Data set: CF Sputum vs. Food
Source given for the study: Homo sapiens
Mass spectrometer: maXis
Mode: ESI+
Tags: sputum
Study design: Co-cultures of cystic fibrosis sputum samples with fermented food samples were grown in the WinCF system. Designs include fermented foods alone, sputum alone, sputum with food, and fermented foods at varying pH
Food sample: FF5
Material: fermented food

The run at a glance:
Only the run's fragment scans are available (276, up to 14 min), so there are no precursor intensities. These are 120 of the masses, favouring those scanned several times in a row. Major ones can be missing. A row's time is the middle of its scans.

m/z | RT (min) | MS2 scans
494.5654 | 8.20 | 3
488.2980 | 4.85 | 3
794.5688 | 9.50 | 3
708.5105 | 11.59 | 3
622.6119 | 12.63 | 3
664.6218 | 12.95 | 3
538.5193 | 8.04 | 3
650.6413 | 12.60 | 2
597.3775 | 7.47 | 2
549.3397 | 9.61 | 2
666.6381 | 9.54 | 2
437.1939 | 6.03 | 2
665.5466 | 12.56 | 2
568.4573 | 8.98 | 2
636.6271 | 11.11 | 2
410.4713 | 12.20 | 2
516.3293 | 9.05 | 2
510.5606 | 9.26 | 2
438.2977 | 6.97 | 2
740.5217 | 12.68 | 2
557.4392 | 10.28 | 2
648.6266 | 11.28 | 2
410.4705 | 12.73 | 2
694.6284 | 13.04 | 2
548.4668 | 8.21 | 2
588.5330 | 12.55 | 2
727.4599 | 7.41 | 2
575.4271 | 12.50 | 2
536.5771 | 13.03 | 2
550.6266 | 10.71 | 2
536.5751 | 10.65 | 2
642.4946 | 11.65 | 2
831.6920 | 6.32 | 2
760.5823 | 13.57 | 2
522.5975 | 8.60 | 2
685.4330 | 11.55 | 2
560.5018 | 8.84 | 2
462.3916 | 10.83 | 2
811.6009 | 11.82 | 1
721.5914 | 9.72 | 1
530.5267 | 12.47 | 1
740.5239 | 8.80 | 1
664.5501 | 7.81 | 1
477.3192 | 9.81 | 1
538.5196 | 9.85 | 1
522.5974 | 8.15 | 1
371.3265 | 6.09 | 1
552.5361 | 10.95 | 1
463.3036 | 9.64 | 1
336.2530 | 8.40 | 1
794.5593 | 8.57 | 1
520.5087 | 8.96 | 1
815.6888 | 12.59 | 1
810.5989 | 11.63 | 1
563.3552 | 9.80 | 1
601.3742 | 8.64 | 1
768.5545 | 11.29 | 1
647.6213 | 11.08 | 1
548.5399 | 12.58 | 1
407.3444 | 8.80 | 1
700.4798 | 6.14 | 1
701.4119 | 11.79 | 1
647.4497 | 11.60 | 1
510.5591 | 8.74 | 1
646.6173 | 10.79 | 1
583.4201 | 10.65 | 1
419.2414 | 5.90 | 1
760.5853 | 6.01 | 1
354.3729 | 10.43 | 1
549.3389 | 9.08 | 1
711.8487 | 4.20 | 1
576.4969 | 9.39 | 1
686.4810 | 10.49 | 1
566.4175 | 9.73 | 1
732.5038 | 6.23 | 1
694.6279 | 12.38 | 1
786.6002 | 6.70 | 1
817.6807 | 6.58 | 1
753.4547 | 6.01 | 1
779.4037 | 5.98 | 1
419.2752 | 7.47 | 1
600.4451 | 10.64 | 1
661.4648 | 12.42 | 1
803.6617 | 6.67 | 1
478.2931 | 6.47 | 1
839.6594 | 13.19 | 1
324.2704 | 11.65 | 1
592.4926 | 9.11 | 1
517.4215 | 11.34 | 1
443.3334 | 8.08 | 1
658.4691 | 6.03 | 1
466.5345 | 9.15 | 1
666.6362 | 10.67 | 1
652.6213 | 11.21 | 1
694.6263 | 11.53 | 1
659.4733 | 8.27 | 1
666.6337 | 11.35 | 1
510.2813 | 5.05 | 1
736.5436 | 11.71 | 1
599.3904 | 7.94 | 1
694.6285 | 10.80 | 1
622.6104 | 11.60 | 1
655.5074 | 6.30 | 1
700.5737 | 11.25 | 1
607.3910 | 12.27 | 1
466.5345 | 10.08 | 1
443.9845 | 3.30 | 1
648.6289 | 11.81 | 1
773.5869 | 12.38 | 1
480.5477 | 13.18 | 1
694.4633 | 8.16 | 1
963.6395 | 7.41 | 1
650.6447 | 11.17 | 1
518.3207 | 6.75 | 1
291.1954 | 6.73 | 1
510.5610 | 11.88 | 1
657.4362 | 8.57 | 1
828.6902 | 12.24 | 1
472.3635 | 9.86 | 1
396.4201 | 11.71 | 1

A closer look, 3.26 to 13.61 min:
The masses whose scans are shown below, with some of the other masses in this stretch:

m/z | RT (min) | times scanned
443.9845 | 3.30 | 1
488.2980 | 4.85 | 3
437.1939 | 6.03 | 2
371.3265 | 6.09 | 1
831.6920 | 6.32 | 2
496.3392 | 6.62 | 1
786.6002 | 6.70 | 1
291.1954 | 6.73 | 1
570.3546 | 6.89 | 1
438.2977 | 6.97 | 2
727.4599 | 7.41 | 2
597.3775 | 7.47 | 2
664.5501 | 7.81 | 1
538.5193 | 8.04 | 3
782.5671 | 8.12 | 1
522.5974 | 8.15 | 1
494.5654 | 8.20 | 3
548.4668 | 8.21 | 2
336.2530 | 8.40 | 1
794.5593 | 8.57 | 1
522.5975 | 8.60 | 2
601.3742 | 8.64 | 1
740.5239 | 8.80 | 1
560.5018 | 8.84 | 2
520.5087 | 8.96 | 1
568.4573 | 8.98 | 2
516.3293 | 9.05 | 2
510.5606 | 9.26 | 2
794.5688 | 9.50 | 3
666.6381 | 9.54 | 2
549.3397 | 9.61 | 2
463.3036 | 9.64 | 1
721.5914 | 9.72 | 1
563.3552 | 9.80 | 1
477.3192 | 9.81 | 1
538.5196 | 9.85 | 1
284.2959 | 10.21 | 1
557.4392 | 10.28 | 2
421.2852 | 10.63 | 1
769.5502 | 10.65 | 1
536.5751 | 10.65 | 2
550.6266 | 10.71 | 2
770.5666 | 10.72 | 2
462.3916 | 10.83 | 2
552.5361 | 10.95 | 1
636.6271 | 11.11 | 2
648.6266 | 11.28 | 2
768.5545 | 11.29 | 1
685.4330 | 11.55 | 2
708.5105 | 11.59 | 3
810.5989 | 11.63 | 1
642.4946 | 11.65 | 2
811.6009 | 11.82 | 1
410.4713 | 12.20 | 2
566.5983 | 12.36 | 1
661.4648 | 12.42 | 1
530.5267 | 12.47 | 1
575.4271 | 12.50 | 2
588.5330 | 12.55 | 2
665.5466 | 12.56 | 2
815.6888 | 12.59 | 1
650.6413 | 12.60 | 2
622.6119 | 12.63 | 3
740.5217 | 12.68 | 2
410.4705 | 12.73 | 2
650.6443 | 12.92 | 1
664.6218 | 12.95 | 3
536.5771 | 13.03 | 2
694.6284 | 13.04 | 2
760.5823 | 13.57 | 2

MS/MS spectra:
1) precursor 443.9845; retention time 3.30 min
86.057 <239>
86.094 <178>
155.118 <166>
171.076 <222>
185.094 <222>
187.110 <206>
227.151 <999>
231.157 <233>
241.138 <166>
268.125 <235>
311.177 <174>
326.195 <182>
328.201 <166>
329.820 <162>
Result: By mass alone: 171.076 C7H11N2O3+, 155.118 C8H15N2O+.

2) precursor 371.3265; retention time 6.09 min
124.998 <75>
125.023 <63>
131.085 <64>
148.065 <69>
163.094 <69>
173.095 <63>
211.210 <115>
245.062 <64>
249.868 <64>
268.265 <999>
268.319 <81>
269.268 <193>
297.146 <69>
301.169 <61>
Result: The ion is C21H43N2O3+.
Peak assignments: 268.265 C17H34NO+ (loss of C4H9NO2) | 125.023 C6H5O3+

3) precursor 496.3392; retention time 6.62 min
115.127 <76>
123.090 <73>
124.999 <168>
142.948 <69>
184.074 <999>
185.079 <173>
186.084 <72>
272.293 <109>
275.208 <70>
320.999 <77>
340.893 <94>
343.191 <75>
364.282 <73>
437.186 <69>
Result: The ion is C24H51NO7P+.

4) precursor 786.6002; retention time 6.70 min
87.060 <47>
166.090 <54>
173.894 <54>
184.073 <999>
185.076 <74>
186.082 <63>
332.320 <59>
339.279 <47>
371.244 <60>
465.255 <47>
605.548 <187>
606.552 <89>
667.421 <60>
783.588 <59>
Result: Fragments are those of a phosphatidylcholine. Mass fits PC 36:2, C44H84NO8P, as [M+H]+. Only the total of carbons and double bonds is known.

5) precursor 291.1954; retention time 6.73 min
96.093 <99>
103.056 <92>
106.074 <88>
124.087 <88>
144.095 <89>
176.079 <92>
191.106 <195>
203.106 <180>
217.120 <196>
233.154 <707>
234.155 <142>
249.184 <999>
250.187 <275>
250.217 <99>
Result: The ion is C18H27O3+.
Peak assignments: 249.184 C16H25O2+ (loss of C2H2O) | 233.154 C15H21O2+ (loss of C3H6O) | 191.106 C12H15O2+ (loss of C6H12O)

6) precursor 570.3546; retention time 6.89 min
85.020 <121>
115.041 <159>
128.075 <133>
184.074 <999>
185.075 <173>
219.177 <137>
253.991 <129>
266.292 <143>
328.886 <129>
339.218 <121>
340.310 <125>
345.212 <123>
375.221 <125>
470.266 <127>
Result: Level 3: LPC 22:5 | C30H52NO7P | [M+H]+. Double-bond position and branching are not determined.
Peak assignments: 470.266 C24H41NO6P+ (loss of C6H12O) | 115.041 C8H5N+•

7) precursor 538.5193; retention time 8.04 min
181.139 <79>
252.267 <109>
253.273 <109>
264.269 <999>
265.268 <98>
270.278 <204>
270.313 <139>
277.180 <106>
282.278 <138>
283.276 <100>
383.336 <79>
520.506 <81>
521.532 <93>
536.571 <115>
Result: Lipid: Cer 18:1;O2/16:0 (C34H67NO3, [M+H]+). Double-bond positions are not determined.
Peak assignments: 282.278 C18H36NO+ | 270.278 C17H36NO+

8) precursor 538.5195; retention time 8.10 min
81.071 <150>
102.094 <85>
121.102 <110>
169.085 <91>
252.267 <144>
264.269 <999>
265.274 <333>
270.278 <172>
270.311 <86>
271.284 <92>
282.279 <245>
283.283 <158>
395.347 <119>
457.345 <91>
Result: Lipid: Cer 18:1;O2/16:0 (C34H67NO3, [M+H]+).
Peak assignments: 282.279 C18H36NO+ | 270.278 C17H36NO+ | 169.085 C9H13O3+ | 121.102 C9H13+

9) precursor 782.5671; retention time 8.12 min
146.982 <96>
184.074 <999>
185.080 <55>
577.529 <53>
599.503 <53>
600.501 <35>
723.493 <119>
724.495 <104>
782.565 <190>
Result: The ion is C42H82NNaO8P+. Likely class: Glycerophospholipids.
Peak assignments: 782.565 C42H82NNaO8P+ precursor | 723.493 C39H73NaO8P+ (loss of C3H9N) | 146.982 C2H5NaO4P+

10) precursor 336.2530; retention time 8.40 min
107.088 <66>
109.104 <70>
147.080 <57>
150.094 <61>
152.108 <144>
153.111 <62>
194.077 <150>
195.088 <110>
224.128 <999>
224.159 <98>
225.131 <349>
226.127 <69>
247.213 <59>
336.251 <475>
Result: The ion is C20H34NO3+.
Peak assignments: 336.251 C20H34NO3+ precursor | 224.128 C12H18NO3+ (loss of C8H16) | 152.108 C9H14NO+ (loss of C11H20O2)

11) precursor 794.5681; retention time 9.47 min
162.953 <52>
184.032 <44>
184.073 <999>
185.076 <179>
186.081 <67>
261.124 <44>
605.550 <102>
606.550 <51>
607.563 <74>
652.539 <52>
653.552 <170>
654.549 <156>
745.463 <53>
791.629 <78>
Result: The ion is C45H81NO8P+. Likely class: Glycerophospholipids.
Peak assignments: 654.549 C42H72NO4+ (loss of C3H9O4P) | 653.552 C43H73O4+ (loss of C2H8NO4P) | 605.550 C39H73O4+ (loss of C6H8NO4P)

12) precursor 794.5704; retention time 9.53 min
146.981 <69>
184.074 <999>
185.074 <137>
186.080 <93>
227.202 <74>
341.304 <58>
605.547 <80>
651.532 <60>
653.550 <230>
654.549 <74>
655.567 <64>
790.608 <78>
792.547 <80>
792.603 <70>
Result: The ion is C45H81NO8P+. Likely class: Glycerophospholipids.
Peak assignments: 655.567 C43H75O4+ (loss of C2H6NO4P) | 654.549 C42H72NO4+ (loss of C3H9O4P) | 341.304 C21H41O3+

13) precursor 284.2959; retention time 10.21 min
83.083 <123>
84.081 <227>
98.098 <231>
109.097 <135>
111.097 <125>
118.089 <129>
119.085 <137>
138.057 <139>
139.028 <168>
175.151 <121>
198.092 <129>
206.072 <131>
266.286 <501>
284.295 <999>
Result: Mass differences fit H2O to 266.286. By mass alone: 84.081 C5H10N+. Often a marker: 84.081 (lysine or pipecolate immonium); isomers are possible.

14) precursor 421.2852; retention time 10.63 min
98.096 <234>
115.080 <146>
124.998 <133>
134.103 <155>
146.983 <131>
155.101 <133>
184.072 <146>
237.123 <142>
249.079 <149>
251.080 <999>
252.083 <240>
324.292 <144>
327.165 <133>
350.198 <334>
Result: Ion formula probably C27H37N2O2+. Some main peaks are unassigned, so the spectrum may be mixed.

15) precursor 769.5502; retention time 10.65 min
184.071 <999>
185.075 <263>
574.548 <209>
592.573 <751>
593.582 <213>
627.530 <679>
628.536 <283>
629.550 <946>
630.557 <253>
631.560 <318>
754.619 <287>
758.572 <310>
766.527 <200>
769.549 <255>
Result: Ion formula probably C42H78N2O8P+.

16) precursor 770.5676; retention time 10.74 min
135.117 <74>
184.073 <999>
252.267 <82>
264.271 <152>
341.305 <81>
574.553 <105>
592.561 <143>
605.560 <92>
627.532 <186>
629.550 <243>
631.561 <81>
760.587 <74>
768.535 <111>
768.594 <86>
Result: The ion is C43H81NO8P+.
Peak assignments: 629.550 C41H73O4+ (loss of C2H8NO4P) | 341.305 C21H41O3+ | 135.117 C10H15+

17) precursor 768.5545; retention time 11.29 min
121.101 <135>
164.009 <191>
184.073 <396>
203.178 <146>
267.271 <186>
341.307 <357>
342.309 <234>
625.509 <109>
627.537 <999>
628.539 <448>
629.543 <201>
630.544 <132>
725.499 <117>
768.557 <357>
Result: The ion is C43H79NO8P+. Likely class: Glycerophospholipids.
Peak assignments: 768.557 C43H79NO8P+ precursor | 725.499 C40H72NO8P+• | 627.537 C41H71O4+ (loss of C2H8NO4P) | 341.307 C21H41O3+ | 121.101 C9H13+

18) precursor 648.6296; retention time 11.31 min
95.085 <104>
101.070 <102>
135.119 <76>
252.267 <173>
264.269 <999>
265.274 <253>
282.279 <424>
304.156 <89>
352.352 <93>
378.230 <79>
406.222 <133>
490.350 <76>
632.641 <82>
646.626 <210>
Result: Lipid: Cer 18:1;O2/24:1 (C42H81NO3, [M+H]+).
Peak assignments: 282.279 C18H36NO+ | 95.085 C7H11+

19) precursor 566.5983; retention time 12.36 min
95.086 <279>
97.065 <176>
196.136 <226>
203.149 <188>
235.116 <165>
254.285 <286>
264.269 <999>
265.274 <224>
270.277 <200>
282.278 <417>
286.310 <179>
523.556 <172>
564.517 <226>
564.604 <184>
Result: By mass alone: 97.065 C6H9O+, 95.086 C7H11+.

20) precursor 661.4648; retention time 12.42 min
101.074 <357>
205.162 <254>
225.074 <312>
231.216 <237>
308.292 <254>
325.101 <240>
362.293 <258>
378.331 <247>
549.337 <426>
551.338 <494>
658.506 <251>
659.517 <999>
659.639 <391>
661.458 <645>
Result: Unknown.

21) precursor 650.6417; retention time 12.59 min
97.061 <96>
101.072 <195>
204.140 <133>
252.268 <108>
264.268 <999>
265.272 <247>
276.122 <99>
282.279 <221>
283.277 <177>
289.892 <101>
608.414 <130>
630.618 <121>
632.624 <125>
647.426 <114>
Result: Lipid: Cer 18:1;O2/24:0 (C42H83NO3, [M+H]+). Double-bond positions are not determined.
Peak assignments: 282.279 C18H36NO+ | 252.268 C17H34N+

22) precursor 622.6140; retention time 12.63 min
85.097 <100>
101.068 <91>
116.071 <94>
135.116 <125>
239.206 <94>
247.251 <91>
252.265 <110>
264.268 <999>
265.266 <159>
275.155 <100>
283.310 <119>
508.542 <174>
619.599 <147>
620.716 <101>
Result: ceramide; Cer 18:1;O2/22:0; C40H79NO3; [M+H]+.
Peak assignments: 116.071 C5H10NO2+

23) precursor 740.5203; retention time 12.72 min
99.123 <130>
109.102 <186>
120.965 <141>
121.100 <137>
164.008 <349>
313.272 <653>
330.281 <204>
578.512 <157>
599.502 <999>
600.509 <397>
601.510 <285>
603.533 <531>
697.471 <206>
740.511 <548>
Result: Precursor ion composition C41H75NO8P+; no structure assigned.
Peak assignments: 697.471 C38H68NO8P+• | 603.533 C39H71O4+ (loss of C2H4NO4P) | 600.509 C39H68O4+• | 599.502 C39H67O4+ (loss of C2H8NO4P)

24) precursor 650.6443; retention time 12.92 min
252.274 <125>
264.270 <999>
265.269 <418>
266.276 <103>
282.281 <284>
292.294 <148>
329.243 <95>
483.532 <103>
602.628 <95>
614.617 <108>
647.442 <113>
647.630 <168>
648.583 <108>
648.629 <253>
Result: The fragments point to ceramide: Cer 18:1;O2/24:0, C42H83NO3, [M+H]+. Double-bond positions are not determined.
Peak assignments: 282.281 C18H36NO+

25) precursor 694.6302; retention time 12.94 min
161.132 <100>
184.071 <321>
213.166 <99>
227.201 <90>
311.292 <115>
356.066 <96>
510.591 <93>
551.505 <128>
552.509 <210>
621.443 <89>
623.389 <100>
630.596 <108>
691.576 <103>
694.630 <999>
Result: By mass alone: 161.132 C12H17+.

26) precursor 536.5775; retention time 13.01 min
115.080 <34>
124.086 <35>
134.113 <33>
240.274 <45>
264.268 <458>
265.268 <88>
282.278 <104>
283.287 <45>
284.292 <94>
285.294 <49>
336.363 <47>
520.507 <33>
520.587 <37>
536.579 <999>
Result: Ion formula probably C36H74NO+.
Peak assignments: 536.579 C36H74NO+ precursor | 336.363 C23H46N+ | 282.278 C18H36NO+

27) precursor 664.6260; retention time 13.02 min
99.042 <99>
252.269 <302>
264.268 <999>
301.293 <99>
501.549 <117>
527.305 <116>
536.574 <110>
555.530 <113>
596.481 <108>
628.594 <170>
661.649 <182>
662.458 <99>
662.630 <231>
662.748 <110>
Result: Ion C42H82NO4+, likely [M+H]+ of C42H81NO4; structure open. A better scan would help confirm this.
Peak assignments: 252.269 C17H34N+

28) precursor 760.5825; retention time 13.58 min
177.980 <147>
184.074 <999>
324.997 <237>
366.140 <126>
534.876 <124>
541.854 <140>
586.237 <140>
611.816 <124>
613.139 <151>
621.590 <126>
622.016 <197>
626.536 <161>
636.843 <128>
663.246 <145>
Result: Fragments are those of a phosphatidylcholine. Mass fits PC 34:1, C42H82NO8P, as [M+H]+. Sum composition; the individual chains are not resolved.

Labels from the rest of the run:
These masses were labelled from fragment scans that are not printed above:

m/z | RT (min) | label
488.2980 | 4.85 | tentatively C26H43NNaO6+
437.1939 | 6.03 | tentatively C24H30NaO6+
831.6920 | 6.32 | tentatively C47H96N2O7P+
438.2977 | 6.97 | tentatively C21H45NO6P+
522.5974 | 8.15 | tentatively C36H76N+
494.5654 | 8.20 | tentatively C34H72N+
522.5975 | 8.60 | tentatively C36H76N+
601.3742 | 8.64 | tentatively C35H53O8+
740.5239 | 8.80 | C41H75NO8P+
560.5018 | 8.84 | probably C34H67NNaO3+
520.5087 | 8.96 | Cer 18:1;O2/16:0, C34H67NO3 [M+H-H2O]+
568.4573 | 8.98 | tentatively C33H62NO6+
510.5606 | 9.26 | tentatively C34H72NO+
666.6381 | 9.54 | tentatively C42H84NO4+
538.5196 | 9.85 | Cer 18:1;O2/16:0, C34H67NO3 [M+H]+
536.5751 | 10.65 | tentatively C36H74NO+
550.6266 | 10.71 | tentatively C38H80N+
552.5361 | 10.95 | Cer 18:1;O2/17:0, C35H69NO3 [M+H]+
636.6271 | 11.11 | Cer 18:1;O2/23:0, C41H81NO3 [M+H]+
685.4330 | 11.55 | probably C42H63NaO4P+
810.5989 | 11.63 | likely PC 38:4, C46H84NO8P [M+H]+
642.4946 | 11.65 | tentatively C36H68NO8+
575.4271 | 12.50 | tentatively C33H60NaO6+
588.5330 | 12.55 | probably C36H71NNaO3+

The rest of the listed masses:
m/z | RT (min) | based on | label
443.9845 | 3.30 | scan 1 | unlabelled
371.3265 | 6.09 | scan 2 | C21H43N2O3+
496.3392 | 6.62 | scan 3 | C24H51NO7P+
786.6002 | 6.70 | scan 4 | PC 36:2, C44H84NO8P [M+H]+
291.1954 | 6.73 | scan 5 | C18H27O3+
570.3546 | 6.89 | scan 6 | LPC 22:5, C30H52NO7P [M+H]+
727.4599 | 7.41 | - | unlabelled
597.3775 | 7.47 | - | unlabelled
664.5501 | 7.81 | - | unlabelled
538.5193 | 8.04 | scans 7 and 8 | Cer 18:1;O2/16:0, C34H67NO3 [M+H]+
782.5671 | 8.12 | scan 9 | C42H82NNaO8P+
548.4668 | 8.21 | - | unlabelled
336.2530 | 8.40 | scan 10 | C20H34NO3+
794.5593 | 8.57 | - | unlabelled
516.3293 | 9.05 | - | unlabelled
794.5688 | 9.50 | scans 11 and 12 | C45H81NO8P+
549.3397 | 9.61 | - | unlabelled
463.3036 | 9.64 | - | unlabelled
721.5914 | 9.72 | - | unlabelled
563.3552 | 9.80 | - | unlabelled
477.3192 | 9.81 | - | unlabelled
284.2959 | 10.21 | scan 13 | unlabelled
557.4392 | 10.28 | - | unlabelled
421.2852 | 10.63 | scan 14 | tentatively C27H37N2O2+ (the spectrum may be mixed)
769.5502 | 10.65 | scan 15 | tentatively C42H78N2O8P+
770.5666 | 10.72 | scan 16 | C43H81NO8P+
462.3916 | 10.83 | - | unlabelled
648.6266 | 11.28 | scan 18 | Cer 18:1;O2/24:1, C42H81NO3 [M+H]+
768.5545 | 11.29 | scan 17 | C43H79NO8P+
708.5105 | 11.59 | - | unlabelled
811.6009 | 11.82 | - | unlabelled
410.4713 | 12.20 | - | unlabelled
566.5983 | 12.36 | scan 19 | unlabelled
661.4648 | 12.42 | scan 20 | unlabelled
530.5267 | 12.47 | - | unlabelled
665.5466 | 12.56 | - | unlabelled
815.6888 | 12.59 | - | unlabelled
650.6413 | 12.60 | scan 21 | Cer 18:1;O2/24:0, C42H83NO3 [M+H]+
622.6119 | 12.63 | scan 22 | Cer 18:1;O2/22:0, C40H79NO3 [M+H]+
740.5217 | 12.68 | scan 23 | C41H75NO8P+
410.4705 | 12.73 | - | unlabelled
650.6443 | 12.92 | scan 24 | Cer 18:1;O2/24:0, C42H83NO3 [M+H]+
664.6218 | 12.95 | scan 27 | probably C42H81NO4 [M+H]+
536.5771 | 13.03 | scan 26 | tentatively C36H74NO+
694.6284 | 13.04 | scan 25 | unlabelled
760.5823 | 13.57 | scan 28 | PC 34:1, C42H82NO8P [M+H]+